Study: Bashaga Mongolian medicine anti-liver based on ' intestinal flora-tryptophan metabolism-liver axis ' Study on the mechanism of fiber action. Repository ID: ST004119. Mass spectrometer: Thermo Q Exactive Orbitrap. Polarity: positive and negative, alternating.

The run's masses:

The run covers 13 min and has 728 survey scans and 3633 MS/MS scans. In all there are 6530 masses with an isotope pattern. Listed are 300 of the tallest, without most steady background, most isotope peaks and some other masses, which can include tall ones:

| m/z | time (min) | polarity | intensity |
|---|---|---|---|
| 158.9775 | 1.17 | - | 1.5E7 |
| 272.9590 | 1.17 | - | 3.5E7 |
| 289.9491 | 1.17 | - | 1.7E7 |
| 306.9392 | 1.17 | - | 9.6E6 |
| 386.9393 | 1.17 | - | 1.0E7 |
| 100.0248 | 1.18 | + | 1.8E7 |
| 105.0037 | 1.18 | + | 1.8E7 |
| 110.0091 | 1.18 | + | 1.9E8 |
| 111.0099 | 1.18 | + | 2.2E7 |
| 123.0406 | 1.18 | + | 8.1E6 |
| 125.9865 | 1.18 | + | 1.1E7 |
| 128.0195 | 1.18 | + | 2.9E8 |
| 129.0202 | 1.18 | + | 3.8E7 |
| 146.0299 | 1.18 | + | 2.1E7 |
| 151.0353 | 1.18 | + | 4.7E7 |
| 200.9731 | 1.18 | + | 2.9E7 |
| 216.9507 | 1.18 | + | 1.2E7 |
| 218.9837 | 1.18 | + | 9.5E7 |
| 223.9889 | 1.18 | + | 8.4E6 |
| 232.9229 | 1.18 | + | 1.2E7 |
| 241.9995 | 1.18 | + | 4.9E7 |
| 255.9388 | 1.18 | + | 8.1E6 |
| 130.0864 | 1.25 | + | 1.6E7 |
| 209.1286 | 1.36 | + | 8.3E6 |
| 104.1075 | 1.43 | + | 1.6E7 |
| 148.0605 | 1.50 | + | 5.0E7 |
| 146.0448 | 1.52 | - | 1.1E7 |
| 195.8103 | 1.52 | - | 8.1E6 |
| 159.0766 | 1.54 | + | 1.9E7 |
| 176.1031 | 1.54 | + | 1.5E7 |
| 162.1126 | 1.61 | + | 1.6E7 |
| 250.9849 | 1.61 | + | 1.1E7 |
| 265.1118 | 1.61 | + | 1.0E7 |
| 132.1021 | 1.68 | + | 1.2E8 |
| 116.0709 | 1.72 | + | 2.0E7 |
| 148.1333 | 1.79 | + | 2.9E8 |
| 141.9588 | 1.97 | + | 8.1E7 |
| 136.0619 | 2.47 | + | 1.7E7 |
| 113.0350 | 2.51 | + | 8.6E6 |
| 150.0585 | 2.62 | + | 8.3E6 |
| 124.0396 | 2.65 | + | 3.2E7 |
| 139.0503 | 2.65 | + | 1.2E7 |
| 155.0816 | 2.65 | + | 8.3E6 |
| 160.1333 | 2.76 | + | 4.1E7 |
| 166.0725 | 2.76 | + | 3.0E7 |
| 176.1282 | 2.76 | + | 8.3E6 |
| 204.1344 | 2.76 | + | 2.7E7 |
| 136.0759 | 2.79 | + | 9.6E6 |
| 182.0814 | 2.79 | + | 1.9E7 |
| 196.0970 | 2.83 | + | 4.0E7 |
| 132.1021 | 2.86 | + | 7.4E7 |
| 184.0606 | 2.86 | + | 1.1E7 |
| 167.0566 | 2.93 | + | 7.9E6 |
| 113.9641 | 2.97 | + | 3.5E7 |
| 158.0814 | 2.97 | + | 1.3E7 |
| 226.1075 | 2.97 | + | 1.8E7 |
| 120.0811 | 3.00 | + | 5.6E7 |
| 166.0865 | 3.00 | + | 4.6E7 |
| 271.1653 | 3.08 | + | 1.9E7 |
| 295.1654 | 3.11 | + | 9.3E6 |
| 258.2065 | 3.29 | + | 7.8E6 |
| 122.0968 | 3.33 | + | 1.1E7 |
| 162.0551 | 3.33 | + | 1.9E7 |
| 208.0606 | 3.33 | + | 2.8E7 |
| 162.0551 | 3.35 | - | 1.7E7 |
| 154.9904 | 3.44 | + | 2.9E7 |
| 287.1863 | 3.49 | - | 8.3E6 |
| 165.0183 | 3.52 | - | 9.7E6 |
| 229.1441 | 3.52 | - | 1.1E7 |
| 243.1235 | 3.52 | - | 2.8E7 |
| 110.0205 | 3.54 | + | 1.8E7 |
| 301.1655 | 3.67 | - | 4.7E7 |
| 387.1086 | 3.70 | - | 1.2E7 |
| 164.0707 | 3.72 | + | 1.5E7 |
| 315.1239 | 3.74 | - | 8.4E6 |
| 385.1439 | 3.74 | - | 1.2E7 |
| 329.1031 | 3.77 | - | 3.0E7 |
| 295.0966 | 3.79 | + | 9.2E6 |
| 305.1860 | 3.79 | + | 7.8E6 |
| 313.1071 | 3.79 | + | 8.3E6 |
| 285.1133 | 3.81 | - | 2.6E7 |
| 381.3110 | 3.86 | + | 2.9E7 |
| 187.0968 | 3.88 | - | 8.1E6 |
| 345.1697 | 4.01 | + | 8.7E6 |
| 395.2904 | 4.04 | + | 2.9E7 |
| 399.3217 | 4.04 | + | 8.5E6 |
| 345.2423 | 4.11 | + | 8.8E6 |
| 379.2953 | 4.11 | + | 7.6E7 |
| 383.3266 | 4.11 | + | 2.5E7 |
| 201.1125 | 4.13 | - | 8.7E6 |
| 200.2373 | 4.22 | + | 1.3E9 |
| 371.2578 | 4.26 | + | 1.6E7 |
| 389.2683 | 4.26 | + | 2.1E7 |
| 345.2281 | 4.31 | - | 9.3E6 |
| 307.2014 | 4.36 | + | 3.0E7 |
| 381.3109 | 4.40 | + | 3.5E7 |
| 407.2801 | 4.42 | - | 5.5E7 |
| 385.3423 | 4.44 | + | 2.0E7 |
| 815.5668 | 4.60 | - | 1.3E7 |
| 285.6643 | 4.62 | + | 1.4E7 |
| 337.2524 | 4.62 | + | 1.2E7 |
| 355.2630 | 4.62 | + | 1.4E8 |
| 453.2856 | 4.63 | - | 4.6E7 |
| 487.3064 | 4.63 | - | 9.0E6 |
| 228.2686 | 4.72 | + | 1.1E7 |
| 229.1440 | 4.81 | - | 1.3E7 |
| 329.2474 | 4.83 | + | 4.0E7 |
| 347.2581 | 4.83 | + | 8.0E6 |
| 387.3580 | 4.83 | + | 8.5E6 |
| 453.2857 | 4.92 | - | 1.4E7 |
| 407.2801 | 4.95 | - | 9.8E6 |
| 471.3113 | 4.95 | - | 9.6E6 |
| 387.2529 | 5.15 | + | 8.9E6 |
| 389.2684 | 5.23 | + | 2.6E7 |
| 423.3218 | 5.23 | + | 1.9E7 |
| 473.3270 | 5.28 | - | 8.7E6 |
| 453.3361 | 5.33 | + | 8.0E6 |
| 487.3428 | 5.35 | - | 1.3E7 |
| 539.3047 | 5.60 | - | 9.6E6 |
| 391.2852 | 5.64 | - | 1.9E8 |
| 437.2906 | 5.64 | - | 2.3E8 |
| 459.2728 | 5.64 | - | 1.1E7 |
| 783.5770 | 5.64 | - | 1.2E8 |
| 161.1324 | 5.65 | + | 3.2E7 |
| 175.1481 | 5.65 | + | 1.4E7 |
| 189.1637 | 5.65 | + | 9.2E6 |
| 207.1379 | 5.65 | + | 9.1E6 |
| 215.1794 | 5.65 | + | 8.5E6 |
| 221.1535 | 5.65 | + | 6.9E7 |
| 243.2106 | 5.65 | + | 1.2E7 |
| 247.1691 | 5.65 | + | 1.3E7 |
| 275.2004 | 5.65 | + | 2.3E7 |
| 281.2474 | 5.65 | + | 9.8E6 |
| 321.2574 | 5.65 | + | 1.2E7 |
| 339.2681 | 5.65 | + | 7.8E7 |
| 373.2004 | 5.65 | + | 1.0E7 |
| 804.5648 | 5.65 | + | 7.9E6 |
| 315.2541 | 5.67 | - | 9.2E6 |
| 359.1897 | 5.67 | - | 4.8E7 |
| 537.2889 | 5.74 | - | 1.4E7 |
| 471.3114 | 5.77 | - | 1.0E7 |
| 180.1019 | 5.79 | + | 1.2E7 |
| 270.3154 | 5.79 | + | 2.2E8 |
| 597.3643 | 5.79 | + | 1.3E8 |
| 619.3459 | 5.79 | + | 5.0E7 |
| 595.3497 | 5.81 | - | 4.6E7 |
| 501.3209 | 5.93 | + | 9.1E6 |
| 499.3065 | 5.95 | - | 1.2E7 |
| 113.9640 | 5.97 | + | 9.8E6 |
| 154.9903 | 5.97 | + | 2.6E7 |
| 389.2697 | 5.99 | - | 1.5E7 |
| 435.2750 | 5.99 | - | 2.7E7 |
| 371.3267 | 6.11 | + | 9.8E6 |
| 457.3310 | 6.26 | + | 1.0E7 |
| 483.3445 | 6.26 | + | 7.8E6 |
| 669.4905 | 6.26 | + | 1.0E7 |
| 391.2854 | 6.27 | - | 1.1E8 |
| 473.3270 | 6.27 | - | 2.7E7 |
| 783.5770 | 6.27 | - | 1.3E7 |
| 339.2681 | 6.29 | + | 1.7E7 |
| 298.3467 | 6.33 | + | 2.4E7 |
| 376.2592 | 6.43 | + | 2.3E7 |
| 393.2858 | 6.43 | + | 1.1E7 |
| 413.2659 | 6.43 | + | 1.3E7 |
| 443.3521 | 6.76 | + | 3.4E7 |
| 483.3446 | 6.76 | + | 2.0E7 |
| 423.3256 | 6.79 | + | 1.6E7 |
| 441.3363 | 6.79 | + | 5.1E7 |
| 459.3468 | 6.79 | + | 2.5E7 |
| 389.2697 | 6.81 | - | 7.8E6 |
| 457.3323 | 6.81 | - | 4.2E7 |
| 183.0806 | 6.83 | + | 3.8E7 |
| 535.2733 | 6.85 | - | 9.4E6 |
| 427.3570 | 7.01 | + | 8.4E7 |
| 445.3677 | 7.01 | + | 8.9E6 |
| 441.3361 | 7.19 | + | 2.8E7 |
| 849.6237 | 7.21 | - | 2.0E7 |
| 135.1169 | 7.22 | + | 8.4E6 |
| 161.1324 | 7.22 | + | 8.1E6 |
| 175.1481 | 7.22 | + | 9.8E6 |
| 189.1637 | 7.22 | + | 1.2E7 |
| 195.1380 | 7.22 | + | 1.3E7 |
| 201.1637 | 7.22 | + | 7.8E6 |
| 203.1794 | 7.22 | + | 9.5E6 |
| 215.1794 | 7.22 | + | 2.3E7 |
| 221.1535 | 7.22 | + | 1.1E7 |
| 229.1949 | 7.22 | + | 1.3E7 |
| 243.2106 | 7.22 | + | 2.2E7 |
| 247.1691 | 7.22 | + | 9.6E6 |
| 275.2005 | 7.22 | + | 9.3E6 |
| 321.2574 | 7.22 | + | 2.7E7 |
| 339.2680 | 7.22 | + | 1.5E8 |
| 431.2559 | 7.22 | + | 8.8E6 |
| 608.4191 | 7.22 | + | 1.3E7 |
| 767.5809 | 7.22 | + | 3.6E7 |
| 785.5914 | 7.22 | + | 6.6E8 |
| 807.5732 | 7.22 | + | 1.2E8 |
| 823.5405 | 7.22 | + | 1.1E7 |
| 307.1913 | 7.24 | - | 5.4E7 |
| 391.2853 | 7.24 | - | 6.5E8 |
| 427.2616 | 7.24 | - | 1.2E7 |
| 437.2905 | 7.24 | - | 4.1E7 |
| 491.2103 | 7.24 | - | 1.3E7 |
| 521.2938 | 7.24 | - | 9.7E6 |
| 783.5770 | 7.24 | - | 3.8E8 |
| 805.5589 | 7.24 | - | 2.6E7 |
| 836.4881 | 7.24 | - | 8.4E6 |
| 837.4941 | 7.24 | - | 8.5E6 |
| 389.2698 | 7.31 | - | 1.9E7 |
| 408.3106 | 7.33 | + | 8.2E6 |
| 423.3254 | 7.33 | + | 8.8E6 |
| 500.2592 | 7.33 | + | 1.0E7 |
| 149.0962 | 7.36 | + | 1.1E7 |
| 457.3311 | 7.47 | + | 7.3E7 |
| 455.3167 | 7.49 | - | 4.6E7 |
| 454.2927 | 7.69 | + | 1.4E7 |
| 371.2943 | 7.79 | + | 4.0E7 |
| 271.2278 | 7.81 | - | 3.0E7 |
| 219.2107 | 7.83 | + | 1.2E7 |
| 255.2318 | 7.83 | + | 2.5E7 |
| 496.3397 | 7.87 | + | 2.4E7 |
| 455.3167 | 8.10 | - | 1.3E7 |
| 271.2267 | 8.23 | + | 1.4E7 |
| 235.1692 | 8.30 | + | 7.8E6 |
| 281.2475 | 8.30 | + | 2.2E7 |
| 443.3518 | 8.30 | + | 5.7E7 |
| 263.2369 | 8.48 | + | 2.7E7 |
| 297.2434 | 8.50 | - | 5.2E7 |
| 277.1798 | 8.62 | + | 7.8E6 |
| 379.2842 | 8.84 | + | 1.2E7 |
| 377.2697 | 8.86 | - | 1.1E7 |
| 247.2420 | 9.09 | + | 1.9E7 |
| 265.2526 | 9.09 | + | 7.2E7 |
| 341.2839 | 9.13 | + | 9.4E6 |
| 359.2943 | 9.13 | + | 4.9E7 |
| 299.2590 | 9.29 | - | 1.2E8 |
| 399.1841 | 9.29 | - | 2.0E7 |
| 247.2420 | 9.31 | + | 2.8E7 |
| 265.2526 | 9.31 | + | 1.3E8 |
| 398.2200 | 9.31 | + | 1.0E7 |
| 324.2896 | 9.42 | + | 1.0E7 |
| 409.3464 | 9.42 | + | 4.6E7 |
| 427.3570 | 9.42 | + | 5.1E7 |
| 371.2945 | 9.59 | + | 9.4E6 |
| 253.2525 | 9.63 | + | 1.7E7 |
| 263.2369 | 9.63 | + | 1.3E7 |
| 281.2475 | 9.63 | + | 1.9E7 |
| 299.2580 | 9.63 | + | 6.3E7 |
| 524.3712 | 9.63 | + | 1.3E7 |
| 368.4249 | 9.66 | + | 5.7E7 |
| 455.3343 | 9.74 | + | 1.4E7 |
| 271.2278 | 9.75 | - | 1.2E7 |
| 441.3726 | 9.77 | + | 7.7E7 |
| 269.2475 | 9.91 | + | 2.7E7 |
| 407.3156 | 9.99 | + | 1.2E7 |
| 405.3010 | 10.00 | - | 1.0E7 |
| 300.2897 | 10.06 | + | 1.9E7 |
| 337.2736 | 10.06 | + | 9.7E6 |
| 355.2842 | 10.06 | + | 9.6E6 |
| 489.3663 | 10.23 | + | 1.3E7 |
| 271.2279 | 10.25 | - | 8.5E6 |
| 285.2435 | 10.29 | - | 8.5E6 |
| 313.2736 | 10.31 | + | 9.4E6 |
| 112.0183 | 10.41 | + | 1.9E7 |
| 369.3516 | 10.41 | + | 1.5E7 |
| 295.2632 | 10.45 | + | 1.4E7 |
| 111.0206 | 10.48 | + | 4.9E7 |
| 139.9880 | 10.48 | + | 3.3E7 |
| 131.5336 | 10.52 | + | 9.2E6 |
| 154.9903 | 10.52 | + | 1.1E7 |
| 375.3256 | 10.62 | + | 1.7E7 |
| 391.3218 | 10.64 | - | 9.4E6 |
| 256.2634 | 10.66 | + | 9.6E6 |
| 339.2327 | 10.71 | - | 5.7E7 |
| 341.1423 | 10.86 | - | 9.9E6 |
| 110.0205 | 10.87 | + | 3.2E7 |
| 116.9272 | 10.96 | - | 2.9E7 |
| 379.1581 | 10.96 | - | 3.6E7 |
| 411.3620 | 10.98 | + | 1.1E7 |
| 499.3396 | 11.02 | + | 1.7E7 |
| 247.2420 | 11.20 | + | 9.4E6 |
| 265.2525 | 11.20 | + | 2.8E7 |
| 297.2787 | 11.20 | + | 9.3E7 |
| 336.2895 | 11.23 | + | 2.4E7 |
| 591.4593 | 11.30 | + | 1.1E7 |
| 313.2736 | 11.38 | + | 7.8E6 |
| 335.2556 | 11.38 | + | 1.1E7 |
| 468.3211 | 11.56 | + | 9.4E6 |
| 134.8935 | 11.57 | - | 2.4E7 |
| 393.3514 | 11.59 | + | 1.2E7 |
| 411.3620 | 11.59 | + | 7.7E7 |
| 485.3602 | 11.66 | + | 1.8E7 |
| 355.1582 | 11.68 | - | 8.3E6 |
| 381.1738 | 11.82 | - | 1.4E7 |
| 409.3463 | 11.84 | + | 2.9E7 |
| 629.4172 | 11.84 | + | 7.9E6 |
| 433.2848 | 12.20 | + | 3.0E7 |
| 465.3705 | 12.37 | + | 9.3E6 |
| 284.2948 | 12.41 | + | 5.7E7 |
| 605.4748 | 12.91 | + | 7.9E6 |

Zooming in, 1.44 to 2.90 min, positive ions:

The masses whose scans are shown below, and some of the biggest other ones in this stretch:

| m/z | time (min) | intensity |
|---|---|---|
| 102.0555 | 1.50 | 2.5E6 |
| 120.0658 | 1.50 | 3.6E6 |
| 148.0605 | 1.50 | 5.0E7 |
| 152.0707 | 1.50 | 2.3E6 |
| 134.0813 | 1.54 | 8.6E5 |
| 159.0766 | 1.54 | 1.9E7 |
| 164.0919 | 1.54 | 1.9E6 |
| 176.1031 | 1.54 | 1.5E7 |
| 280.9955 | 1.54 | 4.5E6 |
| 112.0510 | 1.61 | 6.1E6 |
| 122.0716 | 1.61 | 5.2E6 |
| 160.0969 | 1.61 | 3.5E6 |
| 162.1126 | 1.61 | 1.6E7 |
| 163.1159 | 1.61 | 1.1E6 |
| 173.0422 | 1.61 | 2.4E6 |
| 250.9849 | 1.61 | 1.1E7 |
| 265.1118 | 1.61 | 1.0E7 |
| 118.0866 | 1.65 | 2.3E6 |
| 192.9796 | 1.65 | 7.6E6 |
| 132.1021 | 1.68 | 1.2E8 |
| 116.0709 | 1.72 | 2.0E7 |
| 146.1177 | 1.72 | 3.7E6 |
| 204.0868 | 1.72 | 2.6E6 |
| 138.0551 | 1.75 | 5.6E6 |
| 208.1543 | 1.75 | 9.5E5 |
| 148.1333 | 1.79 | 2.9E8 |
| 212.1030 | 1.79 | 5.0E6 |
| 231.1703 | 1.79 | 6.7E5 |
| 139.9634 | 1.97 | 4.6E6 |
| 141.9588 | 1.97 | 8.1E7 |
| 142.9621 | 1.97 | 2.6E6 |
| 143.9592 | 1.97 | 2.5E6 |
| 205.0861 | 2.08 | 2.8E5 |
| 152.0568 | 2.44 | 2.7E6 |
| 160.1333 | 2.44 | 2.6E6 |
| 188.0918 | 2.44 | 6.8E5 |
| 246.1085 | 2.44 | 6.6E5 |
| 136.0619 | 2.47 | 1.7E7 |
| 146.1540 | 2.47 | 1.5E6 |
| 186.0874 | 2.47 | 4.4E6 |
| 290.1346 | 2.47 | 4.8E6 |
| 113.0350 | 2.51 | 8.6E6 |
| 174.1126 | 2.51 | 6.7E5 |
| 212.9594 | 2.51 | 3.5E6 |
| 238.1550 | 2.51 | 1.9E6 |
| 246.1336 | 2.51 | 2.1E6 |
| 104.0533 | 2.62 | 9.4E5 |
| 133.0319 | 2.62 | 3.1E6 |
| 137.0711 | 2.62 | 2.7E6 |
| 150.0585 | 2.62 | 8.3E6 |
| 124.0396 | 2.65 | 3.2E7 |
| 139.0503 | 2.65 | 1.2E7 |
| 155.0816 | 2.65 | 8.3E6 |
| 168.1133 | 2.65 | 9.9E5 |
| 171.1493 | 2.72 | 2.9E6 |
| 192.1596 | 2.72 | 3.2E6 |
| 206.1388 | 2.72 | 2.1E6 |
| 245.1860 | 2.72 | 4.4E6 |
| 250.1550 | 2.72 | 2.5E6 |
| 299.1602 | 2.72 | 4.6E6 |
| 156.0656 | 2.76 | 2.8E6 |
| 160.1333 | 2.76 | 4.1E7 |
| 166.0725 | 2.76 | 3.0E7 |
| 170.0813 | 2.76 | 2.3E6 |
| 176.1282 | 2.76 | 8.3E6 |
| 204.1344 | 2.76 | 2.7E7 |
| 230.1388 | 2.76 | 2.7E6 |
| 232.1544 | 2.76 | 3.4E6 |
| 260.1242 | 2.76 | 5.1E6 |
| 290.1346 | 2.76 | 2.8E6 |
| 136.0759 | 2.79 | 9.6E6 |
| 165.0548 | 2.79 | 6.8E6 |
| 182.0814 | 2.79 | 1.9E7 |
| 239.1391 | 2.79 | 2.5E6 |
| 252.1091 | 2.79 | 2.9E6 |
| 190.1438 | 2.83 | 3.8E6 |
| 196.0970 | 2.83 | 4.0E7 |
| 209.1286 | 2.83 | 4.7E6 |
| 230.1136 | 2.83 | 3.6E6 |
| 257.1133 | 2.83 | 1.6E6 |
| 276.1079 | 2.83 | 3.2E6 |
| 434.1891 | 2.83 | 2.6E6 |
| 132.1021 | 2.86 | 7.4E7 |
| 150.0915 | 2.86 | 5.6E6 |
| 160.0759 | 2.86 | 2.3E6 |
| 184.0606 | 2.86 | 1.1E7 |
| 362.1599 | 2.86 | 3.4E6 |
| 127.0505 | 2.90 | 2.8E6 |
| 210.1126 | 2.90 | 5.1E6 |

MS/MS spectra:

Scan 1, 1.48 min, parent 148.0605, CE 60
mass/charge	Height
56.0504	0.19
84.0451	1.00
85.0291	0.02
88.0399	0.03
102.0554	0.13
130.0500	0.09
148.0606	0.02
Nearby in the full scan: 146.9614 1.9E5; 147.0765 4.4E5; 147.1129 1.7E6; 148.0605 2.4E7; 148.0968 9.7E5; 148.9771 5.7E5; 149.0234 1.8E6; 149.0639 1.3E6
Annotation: Level 2: glutamic acid | C5H9NO4 | [M+H]+ | NC(CCC(=O)O)C(=O)O.
Assigned peaks:
148.0606 = precursor
130.0500 = C5H8NO3+
102.0554 = C4H8NO2+
85.0291 = C4H5O2+
84.0451 = C4H6NO+
56.0504 = C3H6N+

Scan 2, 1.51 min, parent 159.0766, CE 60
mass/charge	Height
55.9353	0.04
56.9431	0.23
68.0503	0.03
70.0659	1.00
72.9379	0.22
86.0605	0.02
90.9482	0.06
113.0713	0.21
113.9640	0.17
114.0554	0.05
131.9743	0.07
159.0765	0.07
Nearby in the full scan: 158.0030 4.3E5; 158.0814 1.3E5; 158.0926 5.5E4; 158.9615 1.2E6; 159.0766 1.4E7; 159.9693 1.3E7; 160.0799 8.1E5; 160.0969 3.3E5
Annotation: The ion is C6H11N2O3+.
Assigned peaks:
159.0765 = precursor
114.0554 = C5H8NO2+
113.0713 = C5H9N2O+
70.0659 = C4H8N+

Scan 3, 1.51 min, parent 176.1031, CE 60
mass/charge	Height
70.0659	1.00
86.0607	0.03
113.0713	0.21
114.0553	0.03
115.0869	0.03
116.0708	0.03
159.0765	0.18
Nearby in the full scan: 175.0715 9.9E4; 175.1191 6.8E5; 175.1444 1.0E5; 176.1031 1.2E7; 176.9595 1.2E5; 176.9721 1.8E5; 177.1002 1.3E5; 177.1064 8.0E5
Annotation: Level 2: Citrulline | C6H13N3O3 | [M+H]+ | N=C(O)NCCCC(N)C(=O)O A positional isomer or stereoisomer could give the same spectrum.
Assigned peaks:
159.0765 = C6H11N2O3+
116.0708 = C5H10NO2+ (piece *CCCC(N)C(=O)O)
115.0869 = C5H11N2O+
114.0553 = C5H8NO2+
113.0713 = C5H9N2O+
86.0607 = C4H8NO+
70.0659 = C4H8N+

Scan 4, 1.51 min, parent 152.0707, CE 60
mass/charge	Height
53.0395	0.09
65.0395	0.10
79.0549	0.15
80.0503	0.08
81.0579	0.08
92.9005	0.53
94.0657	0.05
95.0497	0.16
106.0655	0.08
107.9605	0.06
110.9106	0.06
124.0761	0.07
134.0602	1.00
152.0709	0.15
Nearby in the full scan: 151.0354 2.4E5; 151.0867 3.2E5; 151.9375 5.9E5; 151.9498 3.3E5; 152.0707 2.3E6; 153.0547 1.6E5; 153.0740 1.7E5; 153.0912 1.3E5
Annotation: Ion C8H10NO2+, likely [M+H]+ of C8H9NO2; structure open.
Assigned peaks:
152.0709 = precursor
134.0602 = C8H8NO+
124.0761 = C7H10NO+
106.0655 = C7H8N+
95.0497 = C6H7O+
94.0657 = C6H8N+
80.0503 = C5H6N+
79.0549 = C6H7+
65.0395 = C5H5+
53.0395 = C4H5+

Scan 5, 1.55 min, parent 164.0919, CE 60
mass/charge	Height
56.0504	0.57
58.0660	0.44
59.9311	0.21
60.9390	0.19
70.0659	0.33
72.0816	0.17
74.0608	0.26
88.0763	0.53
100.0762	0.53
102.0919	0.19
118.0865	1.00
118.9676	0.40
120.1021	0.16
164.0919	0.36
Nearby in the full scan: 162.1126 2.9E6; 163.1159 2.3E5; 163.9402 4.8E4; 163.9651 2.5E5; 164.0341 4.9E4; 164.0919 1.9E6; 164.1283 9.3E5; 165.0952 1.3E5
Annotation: Ion C6H14NO4+, likely [M+H]+ of C6H13NO4; structure open. Class: Carboxylic acids and derivatives.
Structure candidates for C6H13NO4 [M+H]+, most likely first:
Bicine, O=C(O)CN(CCO)CCO, p=0.43
4-hydroxy-2-(2-hydroxyethylamino)butanoic acid, O=C(O)C(CCO)NCCO, p=0.22
2-[[(2S)-1,1-dihydroxypropan-2-yl]amino]propanoic acid, CC(NC(C)C(O)O)C(=O)O, p=0.09
3-hydroxy-2-(3-hydroxypropylamino)propanoic acid, O=C(O)C(CO)NCCCO, p=0.07
3-hydroxy-2-(2-hydroxyethylamino)butanoic acid, CC(O)C(NCCO)C(=O)O, p=0.03
something else, p=0.16
Assigned peaks:
164.0919 = precursor
120.1021 = C5H14NO2+
118.0865 = C5H12NO2+
102.0919 = C5H12NO+
100.0762 = C5H10NO+
88.0763 = C4H10NO+
74.0608 = C3H8NO+
72.0816 = C4H10N+
70.0659 = C4H8N+
58.0660 = C3H8N+
56.0504 = C3H6N+

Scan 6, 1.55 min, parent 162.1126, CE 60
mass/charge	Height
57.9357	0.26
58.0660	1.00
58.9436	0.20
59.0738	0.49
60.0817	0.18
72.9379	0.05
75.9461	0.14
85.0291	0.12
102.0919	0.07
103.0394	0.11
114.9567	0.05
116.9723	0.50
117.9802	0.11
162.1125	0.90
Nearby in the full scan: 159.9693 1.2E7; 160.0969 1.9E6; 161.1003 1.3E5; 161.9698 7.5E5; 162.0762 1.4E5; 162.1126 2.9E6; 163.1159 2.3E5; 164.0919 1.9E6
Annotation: The ion is C7H16NO3+.
Assigned peaks:
162.1125 = precursor
103.0394 = C4H7O3+
102.0919 = C5H12NO+
85.0291 = C4H5O2+
60.0817 = C3H10N+
58.0660 = C3H8N+

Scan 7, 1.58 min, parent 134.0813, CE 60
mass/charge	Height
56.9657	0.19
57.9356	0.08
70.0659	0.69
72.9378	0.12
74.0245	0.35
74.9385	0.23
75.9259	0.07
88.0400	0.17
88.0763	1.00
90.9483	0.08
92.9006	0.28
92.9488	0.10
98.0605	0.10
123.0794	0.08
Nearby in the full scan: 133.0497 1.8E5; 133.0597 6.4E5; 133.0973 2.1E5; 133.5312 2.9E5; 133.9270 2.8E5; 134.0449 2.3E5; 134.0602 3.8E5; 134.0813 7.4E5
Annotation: Ion C5H12NO3+, likely [M+H]+ of C5H11NO3; structure open.
Assigned peaks:
98.0605 = C5H8NO+
88.0763 = C4H10NO+
88.0400 = C3H6NO2+
74.0245 = C2H4NO2+
70.0659 = C4H8N+

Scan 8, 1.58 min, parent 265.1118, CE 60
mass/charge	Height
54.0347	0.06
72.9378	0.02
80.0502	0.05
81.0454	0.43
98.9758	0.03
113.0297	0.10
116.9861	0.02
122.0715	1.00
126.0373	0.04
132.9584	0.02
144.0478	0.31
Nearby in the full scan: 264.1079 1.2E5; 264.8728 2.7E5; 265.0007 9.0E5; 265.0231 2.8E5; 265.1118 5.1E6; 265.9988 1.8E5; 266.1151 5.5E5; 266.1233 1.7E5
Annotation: Putatively Thiamine (C12H17N4OS, [M]+): C(CO)c1sc[n+](Cc2cnc(C)[nH]c2=N)c1C Stereochemistry is not determined.
Assigned peaks:
144.0478 = C6H10NOS+
126.0373 = C6H8NS+
122.0715 = C6H8N3+ (piece *Cc1cnc(C)[nH]c1=N)
81.0454 = C4H5N2+
80.0502 = C5H6N+
54.0347 = C3H4N+

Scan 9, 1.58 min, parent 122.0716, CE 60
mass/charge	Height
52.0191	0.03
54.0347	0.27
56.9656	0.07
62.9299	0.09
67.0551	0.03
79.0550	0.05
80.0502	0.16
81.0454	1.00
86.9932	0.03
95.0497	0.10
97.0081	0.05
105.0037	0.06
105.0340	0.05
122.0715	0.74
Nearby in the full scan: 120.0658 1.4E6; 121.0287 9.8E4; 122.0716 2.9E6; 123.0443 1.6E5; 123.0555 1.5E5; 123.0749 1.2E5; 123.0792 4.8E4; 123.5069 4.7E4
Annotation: Appears at about the same time as scan 8, which has this ion among its fragments, so it may be a piece formed before the scan. Going by this scan only: The ion is C6H8N3+.
Assigned peaks:
122.0715 = precursor
81.0454 = C4H5N2+
80.0502 = C5H6N+
54.0347 = C3H4N+

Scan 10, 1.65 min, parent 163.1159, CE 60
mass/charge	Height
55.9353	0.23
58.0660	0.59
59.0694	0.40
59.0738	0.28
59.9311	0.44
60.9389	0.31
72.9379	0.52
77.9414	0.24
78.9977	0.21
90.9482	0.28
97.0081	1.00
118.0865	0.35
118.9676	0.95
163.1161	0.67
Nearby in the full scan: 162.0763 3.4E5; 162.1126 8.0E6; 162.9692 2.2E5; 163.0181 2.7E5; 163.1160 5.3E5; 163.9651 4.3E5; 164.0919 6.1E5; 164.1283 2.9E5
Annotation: Tentative composition C7H16NO3+. The selected precursor is its M+1 isotope peak. The spectrum may be mixed.

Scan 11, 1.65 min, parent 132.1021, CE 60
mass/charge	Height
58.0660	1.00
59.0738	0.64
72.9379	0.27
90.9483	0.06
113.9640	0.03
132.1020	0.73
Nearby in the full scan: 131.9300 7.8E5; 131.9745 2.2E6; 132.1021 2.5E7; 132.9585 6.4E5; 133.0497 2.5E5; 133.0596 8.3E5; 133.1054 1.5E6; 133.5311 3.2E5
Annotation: The ion is C6H14NO2+.
Structure candidates, most likely first:
Alanine betaine, CC(C(=O)[O-])[N+](C)(C)C as [M+H]+, p=0.37
Beta-alanine betaine, C[N+](C)(C)CCC(=O)[O-] as [M+H]+, p=0.05
(3-hydroxy-2-oxopropyl)-trimethylazanium, C[N+](C)(C)CC(=O)CO as [M]+, p=0.05
(1-hydroxy-2-oxopropyl)-trimethylazanium, CC(=O)C(O)[N+](C)(C)C as [M]+, p=0.04
something else, p=0.49
Assigned peaks:
132.1020 = precursor
58.0660 = C3H8N+

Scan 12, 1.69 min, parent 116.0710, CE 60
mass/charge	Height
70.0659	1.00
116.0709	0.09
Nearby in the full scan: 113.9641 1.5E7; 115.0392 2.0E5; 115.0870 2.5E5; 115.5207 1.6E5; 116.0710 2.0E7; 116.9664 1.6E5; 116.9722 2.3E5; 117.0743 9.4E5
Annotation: The ion is C5H10NO2+.
Structure candidates for C5H9NO2 [M+H]+, most likely first:
Proline, O=C(O)C1CCCN1, p=0.32
something else, p=0.68
Assigned peaks:
116.0709 = precursor
70.0659 = C4H8N+

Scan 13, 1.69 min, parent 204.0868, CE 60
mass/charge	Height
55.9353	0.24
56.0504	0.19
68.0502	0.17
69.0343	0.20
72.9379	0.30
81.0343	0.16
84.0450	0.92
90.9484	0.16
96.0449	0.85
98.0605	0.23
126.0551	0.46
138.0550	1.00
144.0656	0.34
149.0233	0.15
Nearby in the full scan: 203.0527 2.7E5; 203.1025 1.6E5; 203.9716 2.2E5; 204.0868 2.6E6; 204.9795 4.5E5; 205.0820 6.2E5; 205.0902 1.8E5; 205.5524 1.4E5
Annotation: The ion is C8H14NO5+.
Assigned peaks:
144.0656 = C6H10NO3+
138.0550 = C7H8NO2+
126.0551 = C6H8NO2+
98.0605 = C5H8NO+
96.0449 = C5H6NO+
84.0450 = C4H6NO+
81.0343 = C5H5O+
69.0343 = C4H5O+
68.0502 = C4H6N+
56.0504 = C3H6N+

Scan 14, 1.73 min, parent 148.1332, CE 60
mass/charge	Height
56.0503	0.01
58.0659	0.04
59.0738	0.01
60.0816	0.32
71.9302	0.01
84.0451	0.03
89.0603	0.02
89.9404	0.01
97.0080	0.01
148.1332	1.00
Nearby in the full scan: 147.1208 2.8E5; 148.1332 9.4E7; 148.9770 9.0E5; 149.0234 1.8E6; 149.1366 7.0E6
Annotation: The ion is C7H18NO2+.
Structure candidates for C7H18NO2 [M]+, most likely first:
2-(2-hydroxyethoxy)ethyl-trimethylazanium, C[N+](C)(C)CCOCCO, p=0.14
CC(O)C(O)C[N+](C)(C)C (in silico), p=0.08
2,4-dihydroxybutyl(trimethyl)azanium, C[N+](C)(C)CC(O)CCO, p=0.05
something else, p=0.73
Assigned peaks:
148.1332 = precursor
60.0816 = C3H10N+
58.0659 = C3H8N+

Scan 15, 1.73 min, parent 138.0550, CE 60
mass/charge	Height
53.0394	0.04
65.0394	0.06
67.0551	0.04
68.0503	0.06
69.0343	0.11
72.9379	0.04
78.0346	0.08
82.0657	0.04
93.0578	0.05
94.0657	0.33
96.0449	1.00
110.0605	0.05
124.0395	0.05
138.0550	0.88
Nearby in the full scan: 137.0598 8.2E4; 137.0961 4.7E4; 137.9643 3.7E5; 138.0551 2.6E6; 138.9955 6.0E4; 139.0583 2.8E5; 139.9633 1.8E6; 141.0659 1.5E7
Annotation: The ion is C7H8NO2+.
Assigned peaks:
138.0550 = precursor
124.0395 = C6H6NO2+
110.0605 = C6H8NO+
96.0449 = C5H6NO+
94.0657 = C6H8N+
78.0346 = C5H4N+
69.0343 = C4H5O+
68.0503 = C4H6N+
67.0551 = C5H7+
65.0394 = C5H5+
53.0394 = C4H5+

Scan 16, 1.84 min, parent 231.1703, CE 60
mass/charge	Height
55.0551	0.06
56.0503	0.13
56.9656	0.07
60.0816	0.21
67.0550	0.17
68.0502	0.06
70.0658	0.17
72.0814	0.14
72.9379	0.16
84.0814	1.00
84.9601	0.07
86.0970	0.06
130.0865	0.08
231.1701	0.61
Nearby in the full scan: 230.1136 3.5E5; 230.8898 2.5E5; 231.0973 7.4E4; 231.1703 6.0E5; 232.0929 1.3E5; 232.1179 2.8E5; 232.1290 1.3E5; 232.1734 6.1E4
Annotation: The ion is C11H23N2O3+.
Structure candidates for C11H23N2O3 [M]+, most likely first:
(5-acetamido-5-carboxypentyl)-trimethylazanium, CC(=O)NC(CCCC[N+](C)(C)C)C(=O)O, p=0.50
something else, p=0.50
Assigned peaks:
231.1701 = precursor
130.0865 = C6H12NO2+
86.0970 = C5H12N+
84.0814 = C5H10N+
72.0814 = C4H10N+
70.0658 = C4H8N+
68.0502 = C4H6N+
67.0550 = C5H7+
60.0816 = C3H10N+
56.0503 = C3H6N+
55.0551 = C4H7+

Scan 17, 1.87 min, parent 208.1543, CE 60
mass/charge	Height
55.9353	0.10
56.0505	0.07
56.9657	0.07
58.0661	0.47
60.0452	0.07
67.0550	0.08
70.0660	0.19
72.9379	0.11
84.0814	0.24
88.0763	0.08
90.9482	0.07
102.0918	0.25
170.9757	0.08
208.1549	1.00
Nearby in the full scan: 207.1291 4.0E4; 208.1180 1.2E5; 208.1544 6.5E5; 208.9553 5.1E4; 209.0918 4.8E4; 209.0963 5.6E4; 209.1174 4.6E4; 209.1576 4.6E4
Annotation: The ion is C9H22NO4+.
Assigned peaks:
208.1549 = precursor
102.0918 = C5H12NO+
88.0763 = C4H10NO+
84.0814 = C5H10N+
70.0660 = C4H8N+
67.0550 = C5H7+
60.0452 = C2H6NO+
58.0661 = C3H8N+
56.0505 = C3H6N+

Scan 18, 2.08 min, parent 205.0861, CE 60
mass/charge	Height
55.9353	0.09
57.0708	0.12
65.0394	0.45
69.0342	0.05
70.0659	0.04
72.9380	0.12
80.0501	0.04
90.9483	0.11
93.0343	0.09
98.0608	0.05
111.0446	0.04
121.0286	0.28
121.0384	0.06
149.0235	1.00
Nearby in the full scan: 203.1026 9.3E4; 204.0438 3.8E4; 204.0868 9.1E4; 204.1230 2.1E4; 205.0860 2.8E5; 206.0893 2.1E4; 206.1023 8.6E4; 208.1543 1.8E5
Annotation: [M+H-H2O]+ of C12H14O4: Monobutyl phthalate, CCCCOC(=O)c1ccccc1C(=O)O, or an isomer much like it.
Structure candidates for C12H14O4 [M+H-H2O]+, most likely first:
Monobutyl phthalate, CCCCOC(=O)c1ccccc1C(=O)O, p=0.47
something else, p=0.53
Assigned peaks:
149.0235 = C8H5O3+
121.0286 = C7H5O2+
111.0446 = C6H7O2+
93.0343 = C6H5O+
69.0342 = C4H5O+
65.0394 = C5H5+
57.0708 = C4H9+

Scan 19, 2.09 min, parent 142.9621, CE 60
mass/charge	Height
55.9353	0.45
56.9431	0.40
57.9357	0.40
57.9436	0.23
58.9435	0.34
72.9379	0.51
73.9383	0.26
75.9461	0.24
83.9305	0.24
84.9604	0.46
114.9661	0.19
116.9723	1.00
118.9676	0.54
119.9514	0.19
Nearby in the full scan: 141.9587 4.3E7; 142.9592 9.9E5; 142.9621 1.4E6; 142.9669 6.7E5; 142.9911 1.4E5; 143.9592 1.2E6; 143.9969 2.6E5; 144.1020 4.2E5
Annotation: Reads as inorganic or metal-containing ion. The spectrum may be mixed.

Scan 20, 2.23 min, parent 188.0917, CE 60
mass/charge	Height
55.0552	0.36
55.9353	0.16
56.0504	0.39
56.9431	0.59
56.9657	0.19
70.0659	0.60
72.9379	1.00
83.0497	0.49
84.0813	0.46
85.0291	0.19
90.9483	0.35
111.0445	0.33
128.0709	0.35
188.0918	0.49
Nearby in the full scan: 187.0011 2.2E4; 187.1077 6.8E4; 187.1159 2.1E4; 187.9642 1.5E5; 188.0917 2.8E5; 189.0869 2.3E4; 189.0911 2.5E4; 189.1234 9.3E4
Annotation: Ion C8H14NO4+, likely [M+H]+ of C8H13NO4; structure open. Class: Carboxylic acids and derivatives. A better scan would help confirm this.
Assigned peaks:
188.0918 = precursor
128.0709 = C6H10NO2+
111.0445 = C6H7O2+
85.0291 = C4H5O2+
84.0813 = C5H10N+
83.0497 = C5H7O+
70.0659 = C4H8N+
56.0504 = C3H6N+
55.0552 = C4H7+

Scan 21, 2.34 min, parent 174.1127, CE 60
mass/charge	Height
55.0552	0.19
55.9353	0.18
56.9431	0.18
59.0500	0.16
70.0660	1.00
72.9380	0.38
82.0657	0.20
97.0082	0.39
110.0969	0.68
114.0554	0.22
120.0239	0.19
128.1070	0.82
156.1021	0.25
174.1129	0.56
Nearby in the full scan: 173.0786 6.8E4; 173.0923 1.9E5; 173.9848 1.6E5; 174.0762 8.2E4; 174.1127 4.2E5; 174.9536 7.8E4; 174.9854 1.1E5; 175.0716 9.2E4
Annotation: Ion C8H16NO3+, likely [M+H]+ of C8H15NO3; structure open.
Assigned peaks:
174.1129 = precursor
156.1021 = C8H14NO2+
128.1070 = C7H14NO+
114.0554 = C5H8NO2+
110.0969 = C7H12N+
82.0657 = C5H8N+
70.0660 = C4H8N+
59.0500 = C3H7O+
55.0552 = C4H7+

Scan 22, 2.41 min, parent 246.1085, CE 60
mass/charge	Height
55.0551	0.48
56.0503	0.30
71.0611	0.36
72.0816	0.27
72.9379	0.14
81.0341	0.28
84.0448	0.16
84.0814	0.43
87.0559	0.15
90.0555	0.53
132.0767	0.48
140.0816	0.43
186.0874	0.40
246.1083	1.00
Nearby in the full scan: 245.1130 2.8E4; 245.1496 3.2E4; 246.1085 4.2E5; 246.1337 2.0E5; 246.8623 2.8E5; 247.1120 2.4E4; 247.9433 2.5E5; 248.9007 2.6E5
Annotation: Mass differences fit C2H4O2 to 186.0874. Small ions: 90.0555 C3H8NO2+, 87.0559 C3H7N2O+, 84.0814 C5H10N+, 84.0448 C4H6NO+, 81.0341 C5H5O+, 71.0611 C3H7N2+. The spectrum may be mixed.

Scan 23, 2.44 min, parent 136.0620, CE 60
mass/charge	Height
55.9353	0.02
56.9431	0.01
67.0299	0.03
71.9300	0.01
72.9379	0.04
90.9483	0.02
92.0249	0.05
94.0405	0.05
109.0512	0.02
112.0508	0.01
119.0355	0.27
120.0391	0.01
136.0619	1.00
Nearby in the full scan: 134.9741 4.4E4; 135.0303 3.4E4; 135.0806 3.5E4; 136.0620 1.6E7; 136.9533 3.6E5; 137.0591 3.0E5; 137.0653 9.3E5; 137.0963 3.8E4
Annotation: Putatively Adenine (C5H5N5, [M+H]+): Nc1ncnc2[nH]cnc12.
Assigned peaks:
136.0619 = precursor
119.0355 = C5H3N4+
109.0512 = C4H5N4+
94.0405 = C4H4N3+
92.0249 = C4H2N3+
67.0299 = C3H3N2+

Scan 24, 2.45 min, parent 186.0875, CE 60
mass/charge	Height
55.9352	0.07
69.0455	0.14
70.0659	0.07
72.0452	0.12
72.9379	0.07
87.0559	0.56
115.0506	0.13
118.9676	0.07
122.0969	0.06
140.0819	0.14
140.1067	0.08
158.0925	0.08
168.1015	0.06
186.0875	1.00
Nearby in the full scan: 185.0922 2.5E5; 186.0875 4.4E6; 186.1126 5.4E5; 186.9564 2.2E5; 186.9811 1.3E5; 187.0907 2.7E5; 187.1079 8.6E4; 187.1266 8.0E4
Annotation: The ion is C7H12N3O3+.
Assigned peaks:
186.0875 = precursor
158.0925 = C6H12N3O2+
140.0819 = C6H10N3O+
115.0506 = C4H7N2O2+
87.0559 = C3H7N2O+
72.0452 = C3H6NO+
70.0659 = C4H8N+
69.0455 = C3H5N2+

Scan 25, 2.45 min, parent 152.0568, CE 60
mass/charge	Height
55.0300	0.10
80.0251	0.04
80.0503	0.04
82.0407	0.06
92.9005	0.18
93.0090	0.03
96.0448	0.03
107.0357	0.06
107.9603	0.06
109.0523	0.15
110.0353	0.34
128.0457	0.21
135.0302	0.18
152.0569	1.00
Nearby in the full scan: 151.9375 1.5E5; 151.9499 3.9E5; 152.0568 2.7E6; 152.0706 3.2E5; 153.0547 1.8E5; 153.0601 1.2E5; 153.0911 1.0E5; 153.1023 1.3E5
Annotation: The ion is C5H6N5O+.
Assigned peaks:
152.0569 = precursor
135.0302 = C5H3N4O+
110.0353 = C4H4N3O+
109.0523 = C4H5N4+
107.0357 = C4H3N4+
93.0090 = C4HN2O+
82.0407 = C3H4N3+
80.0251 = C3H2N3+
55.0300 = C2H3N2+

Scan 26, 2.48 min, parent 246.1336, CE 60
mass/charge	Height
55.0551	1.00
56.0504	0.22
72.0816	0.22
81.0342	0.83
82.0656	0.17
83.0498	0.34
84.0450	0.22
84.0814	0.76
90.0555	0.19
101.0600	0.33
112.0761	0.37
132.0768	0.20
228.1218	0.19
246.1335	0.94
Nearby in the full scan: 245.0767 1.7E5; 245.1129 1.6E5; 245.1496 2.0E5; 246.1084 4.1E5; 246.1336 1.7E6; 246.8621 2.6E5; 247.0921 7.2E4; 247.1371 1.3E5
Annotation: The ion is C11H20NO5+.
Assigned peaks:
246.1335 = precursor
112.0761 = C6H10NO+
101.0600 = C5H9O2+
90.0555 = C3H8NO2+
84.0814 = C5H10N+
84.0450 = C4H6NO+
83.0498 = C5H7O+
82.0656 = C5H8N+
81.0342 = C5H5O+
72.0816 = C4H10N+
56.0504 = C3H6N+
55.0551 = C4H7+

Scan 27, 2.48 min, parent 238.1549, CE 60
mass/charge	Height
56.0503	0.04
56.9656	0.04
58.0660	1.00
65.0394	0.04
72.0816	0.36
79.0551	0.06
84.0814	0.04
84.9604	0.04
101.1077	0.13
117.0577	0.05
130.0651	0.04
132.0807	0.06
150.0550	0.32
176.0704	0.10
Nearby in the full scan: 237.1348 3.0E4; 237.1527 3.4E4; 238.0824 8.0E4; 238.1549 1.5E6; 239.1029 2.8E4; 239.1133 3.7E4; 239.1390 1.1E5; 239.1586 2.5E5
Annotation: Ion C12H20N3O2+, likely [M+H]+ of C12H19N3O2; structure open. Class: Benzene and substituted derivatives.
Assigned peaks:
150.0550 = C8H8NO2+
132.0807 = C9H10N+
101.1077 = C5H13N2+
84.0814 = C5H10N+
79.0551 = C6H7+
72.0816 = C4H10N+
58.0660 = C3H8N+
56.0503 = C3H6N+

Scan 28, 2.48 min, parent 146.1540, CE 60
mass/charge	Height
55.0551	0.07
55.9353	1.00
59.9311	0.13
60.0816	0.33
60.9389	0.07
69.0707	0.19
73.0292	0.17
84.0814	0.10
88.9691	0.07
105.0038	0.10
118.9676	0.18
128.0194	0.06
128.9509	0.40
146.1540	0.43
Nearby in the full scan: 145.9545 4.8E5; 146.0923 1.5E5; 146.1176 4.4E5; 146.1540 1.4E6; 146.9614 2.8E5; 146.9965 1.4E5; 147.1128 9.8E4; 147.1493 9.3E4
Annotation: Tentative composition C8H20NO+. Some main peaks are unassigned, so the spectrum may be mixed.

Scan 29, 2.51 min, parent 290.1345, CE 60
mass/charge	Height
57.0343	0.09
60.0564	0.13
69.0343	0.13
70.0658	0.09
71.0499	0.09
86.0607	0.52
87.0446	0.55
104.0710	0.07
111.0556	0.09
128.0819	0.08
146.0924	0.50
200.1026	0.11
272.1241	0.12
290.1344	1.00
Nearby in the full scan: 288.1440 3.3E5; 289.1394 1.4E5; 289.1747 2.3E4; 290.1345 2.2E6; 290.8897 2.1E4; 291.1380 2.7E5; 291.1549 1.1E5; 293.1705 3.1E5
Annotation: The ion is C11H20N3O6+.
Assigned peaks:
290.1344 = precursor
146.0924 = C5H12N3O2+
128.0819 = C5H10N3O+
111.0556 = C5H7N2O+
104.0710 = C4H10NO2+
87.0446 = C4H7O2+
86.0607 = C4H8NO+
71.0499 = C4H7O+
70.0658 = C4H8N+
69.0343 = C4H5O+
57.0343 = C3H5O+

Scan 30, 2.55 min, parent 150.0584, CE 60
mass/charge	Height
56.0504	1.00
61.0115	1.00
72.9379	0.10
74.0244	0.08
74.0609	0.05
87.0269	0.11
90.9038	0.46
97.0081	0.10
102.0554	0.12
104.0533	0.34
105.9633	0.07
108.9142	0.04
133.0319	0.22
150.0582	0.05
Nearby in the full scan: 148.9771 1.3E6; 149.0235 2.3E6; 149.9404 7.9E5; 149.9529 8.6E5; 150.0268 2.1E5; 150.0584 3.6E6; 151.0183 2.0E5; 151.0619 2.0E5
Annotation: [M+H]+ of C5H11NO2S, probably Methionine, CSCCC(N)C(=O)O. Class: Carboxylic acids and derivatives.
Structure candidates for C5H11NO2S [M+H]+, most likely first:
Methionine, CSCCC(N)C(=O)O, p=0.89
something else, p=0.11
Assigned peaks:
150.0582 = precursor
133.0319 = C5H9O2S+
104.0533 = C4H10NS+
102.0554 = C4H8NO2+
87.0269 = C4H7S+
74.0609 = C3H8NO+
74.0244 = C2H4NO2+
61.0115 = C2H5S+
56.0504 = C3H6N+

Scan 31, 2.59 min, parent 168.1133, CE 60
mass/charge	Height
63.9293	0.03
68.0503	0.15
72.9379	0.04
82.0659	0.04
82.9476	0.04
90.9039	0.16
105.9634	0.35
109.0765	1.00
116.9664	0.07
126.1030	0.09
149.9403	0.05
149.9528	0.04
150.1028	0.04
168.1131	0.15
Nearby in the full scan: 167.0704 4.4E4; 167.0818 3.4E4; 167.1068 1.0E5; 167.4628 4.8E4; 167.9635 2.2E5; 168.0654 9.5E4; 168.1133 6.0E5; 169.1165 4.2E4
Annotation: Ion C8H14N3O+, likely [M+H]+ of C8H13N3O; structure open.
Structure candidates for C8H13N3O [M+H]+, most likely first:
N-[2-(1-methylimidazol-4-yl)ethyl]acetamide, CC(=O)NCCc1cn(C)cn1, p=0.33
something else, p=0.67
Assigned peaks:
168.1131 = precursor
150.1028 = C8H12N3+
126.1030 = C6H12N3+
109.0765 = C6H9N2+
68.0503 = C4H6N+

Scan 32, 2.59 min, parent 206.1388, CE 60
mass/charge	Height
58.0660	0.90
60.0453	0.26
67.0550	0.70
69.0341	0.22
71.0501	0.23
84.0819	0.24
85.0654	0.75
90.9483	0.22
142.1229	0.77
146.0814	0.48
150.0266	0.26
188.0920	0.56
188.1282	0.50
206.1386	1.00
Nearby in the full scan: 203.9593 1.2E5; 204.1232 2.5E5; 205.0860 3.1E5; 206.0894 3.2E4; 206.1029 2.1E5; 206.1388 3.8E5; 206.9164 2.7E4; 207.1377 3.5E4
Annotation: Ion C9H20NO4+, likely [M+H]+ of C9H19NO4; structure open.
Assigned peaks:
206.1386 = precursor
188.1282 = C9H18NO3+
146.0814 = C6H12NO3+
142.1229 = C8H16NO+
85.0654 = C5H9O+
84.0819 = C5H10N+
71.0501 = C4H7O+
69.0341 = C4H5O+
67.0550 = C5H7+
60.0453 = C2H6NO+
58.0660 = C3H8N+

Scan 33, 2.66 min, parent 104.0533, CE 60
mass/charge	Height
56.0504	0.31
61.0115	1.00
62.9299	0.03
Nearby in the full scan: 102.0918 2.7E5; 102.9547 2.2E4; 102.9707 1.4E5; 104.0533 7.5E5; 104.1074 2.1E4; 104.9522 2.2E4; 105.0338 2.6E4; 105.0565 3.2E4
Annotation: Ion C4H10NS+, likely [M+H]+ of C4H9NS; structure open.
Structure candidates for C4H9NS [M+H]+, most likely first:
CSCCC=N (in silico), p=0.17
1-(methylsulfanylmethyl)aziridine, CSCN1CC1, p=0.10
N-(methylsulfanylmethyl)ethenamine, C=CNCSC, p=0.05
something else, p=0.68
Assigned peaks:
61.0115 = C2H5S+
56.0504 = C3H6N+

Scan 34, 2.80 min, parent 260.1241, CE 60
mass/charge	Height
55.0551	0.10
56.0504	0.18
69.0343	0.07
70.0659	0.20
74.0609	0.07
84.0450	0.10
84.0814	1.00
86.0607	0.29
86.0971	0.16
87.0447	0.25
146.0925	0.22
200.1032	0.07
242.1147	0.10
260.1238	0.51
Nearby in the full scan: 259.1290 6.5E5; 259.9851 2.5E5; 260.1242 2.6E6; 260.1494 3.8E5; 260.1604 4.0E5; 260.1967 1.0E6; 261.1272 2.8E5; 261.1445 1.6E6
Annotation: Tentative composition C10H18N3O5+.
Assigned peaks:
260.1238 = precursor
242.1147 = C10H16N3O4+
200.1032 = C8H14N3O3+
146.0925 = C5H12N3O2+
87.0447 = C4H7O2+
86.0971 = C5H12N+
86.0607 = C4H8NO+
84.0814 = C5H10N+
84.0450 = C4H6NO+
74.0609 = C3H8NO+
70.0659 = C4H8N+
69.0343 = C4H5O+
56.0504 = C3H6N+
55.0551 = C4H7+

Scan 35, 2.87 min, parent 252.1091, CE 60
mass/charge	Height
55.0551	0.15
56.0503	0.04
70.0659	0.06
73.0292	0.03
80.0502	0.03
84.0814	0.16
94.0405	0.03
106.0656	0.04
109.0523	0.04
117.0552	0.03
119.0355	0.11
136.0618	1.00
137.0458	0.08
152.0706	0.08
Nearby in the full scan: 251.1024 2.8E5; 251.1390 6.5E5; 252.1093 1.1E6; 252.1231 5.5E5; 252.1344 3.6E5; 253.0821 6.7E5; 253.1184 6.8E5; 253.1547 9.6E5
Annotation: Ion C10H14N5O3+, likely [M+H]+ of C10H13N5O3; structure open.
Assigned peaks:
152.0706 = C8H10NO2+
137.0458 = C5H5N4O+
136.0618 = C5H6N5+
119.0355 = C5H3N4+
106.0656 = C7H8N+
84.0814 = C5H10N+
70.0659 = C4H8N+
55.0551 = C4H7+

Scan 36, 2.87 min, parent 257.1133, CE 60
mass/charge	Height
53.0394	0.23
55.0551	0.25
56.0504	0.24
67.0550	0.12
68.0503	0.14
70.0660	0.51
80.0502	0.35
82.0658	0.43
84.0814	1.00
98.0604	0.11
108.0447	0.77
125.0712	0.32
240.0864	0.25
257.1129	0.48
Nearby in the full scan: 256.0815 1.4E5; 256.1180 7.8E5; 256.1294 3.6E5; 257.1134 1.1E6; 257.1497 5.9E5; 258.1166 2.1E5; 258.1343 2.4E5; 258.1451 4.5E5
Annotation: Tentative composition C11H17N2O5+.
Structure candidates for C11H16N2O5 [M+H]+, most likely first:
1-(beta-Ribofuranosyl)-1,4-dihydronicotinamide, NC(=O)C1=CN(C2OC(CO)C(O)C2O)C=CC1, p=0.40
NC(=O)C1=CN(C2OC(CO)C(O)C2O)CC=C1, p=0.07
Cc1cc(C)c(=O)n(C2OC(CO)C(O)C2O)n1 (in silico), p=0.04
something else, p=0.49
Assigned peaks:
257.1129 = precursor
125.0712 = C6H9N2O+
108.0447 = C6H6NO+
98.0604 = C5H8NO+
84.0814 = C5H10N+
82.0658 = C5H8N+
80.0502 = C5H6N+
70.0660 = C4H8N+
68.0503 = C4H6N+
67.0550 = C5H7+
56.0504 = C3H6N+
55.0551 = C4H7+
53.0394 = C4H5+

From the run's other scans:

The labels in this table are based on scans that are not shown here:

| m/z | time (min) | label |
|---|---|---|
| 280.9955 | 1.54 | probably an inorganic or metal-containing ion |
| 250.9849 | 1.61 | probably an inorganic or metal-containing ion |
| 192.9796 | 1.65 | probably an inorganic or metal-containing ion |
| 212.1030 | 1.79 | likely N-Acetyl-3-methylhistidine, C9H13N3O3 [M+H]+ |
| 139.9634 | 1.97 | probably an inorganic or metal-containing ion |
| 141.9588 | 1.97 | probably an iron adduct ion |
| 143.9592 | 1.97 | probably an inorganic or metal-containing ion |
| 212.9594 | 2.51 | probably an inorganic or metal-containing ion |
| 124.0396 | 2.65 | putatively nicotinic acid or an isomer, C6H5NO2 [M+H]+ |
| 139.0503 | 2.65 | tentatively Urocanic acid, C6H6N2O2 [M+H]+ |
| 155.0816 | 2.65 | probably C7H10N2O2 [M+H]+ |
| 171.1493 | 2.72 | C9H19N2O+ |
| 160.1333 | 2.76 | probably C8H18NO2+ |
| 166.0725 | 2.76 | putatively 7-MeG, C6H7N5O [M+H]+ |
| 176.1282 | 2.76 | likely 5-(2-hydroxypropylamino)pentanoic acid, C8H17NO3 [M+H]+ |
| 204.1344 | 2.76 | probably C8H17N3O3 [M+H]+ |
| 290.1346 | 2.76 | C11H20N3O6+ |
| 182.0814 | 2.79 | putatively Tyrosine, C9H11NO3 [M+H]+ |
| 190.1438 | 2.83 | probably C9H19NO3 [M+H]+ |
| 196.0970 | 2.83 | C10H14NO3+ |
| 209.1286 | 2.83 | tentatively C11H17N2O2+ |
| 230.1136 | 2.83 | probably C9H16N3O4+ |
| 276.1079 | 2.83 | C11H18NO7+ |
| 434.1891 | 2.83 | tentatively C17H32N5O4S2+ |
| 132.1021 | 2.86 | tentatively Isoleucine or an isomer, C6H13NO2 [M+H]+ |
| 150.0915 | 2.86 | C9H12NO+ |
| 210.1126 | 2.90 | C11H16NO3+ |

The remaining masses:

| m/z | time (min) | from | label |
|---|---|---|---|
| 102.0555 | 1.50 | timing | probably an in-source fragment of the molecule that gives 148.0605 (putatively glutamic acid) |
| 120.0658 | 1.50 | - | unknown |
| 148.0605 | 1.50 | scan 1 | putatively glutamic acid, C5H9NO4 [M+H]+ |
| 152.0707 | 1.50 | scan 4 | probably C8H9NO2 [M+H]+ |
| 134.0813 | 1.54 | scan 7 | probably C5H11NO3 [M+H]+ |
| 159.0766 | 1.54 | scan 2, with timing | probably [M+H-NH3]+ of the molecule that gives 176.1031 (putatively Citrulline) |
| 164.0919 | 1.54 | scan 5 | probably C6H13NO4 [M+H]+ |
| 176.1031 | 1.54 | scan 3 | putatively Citrulline, C6H13N3O3 [M+H]+ |
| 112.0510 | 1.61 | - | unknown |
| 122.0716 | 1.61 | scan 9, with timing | C6H8N3+, probably an in-source fragment of the molecule that gives 265.1118 (putatively Thiamine) |
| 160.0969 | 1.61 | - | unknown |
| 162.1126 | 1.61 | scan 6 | C7H16NO3+ |
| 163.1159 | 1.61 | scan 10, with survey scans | probably an isotope peak of 162.1126 |
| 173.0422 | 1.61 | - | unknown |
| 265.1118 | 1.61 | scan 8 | putatively Thiamine, C12H17N4OS [M]+ |
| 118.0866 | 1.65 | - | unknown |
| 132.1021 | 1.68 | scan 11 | C6H14NO2+ |
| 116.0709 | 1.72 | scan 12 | C5H10NO2+ |
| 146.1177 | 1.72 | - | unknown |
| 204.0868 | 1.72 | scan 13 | C8H14NO5+ |
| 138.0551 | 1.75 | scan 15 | C7H8NO2+ |
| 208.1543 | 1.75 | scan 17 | C9H22NO4+ |
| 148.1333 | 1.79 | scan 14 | C7H18NO2+ |
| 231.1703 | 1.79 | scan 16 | C11H23N2O3+ |
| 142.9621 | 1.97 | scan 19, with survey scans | probably an isotope peak of 141.9588 |
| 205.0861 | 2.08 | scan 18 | Monobutyl phthalate or an isomer, C12H14O4 [M+H-H2O]+, usually a lab contaminant |
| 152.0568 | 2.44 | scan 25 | C5H6N5O+ |
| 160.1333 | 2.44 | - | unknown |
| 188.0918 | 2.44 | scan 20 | probably C8H13NO4 [M+H]+ |
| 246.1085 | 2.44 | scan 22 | unknown |
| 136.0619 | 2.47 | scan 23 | putatively Adenine, C5H5N5 [M+H]+ |
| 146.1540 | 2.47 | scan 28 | tentatively C8H20NO+ (the spectrum may be mixed) |
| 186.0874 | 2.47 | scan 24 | C7H12N3O3+ |
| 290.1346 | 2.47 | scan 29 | C11H20N3O6+ |
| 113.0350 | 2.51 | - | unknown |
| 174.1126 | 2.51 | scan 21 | probably C8H15NO3 [M+H]+ |
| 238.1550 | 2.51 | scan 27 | probably C12H19N3O2 [M+H]+ |
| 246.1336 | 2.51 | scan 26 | C11H20NO5+ |
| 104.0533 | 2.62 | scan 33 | probably C4H9NS [M+H]+ |
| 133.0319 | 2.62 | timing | probably [M+H-NH3]+ of the molecule that gives 150.0585 (likely Methionine) |
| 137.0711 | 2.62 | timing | probably [M+H-H2O]+ of the molecule that gives 155.0816 (C7H10N2O2) |
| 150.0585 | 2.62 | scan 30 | likely Methionine, C5H11NO2S [M+H]+ |
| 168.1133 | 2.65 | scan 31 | probably C8H13N3O [M+H]+ |
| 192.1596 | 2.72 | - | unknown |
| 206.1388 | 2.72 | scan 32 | probably C9H19NO4 [M+H]+ |
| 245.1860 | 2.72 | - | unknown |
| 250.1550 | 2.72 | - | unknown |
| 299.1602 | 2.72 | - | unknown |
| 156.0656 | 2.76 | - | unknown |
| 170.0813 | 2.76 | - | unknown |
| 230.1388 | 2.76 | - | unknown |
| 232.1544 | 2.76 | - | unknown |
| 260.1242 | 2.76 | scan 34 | tentatively C10H18N3O5+ |
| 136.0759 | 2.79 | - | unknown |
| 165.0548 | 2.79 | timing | probably [M+H-NH3]+ of the molecule that gives 182.0814 (putatively Tyrosine) |
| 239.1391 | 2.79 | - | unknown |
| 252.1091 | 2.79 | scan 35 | probably C10H13N5O3 [M+H]+ |
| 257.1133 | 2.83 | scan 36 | tentatively C11H17N2O5+ |
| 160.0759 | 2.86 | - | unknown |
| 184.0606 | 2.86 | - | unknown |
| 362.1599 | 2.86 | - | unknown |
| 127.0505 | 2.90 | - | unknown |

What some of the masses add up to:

- At 1.50 min, 2 masses probably come from one molecule, putatively glutamic acid (C5H9NO4): 148.0605 [M+H]+ and 102.0555 fragment.
- At 1.54 min, 2 masses probably come from one molecule, putatively Citrulline (C6H13N3O3): 176.1031 [M+H]+ and 159.0766 [M+H-NH3]+.
- At 1.61 min, 2 masses probably come from one molecule, putatively Thiamine (C12H17N4OS): 265.1118 [M]+ and 122.0716 fragment.
- At 2.62 min, 2 masses probably come from one molecule, likely Methionine (C5H11NO2S): 150.0585 [M+H]+ and 133.0319 [M+H-NH3]+.
- At 2.65 min, 2 masses probably come from one molecule, C7H10N2O2: 155.0816 [M+H]+ and 137.0711 [M+H-H2O]+.
- At 2.79 min, 2 masses probably come from one molecule, putatively Tyrosine (C9H11NO3): 182.0814 [M+H]+ and 165.0548 [M+H-NH3]+.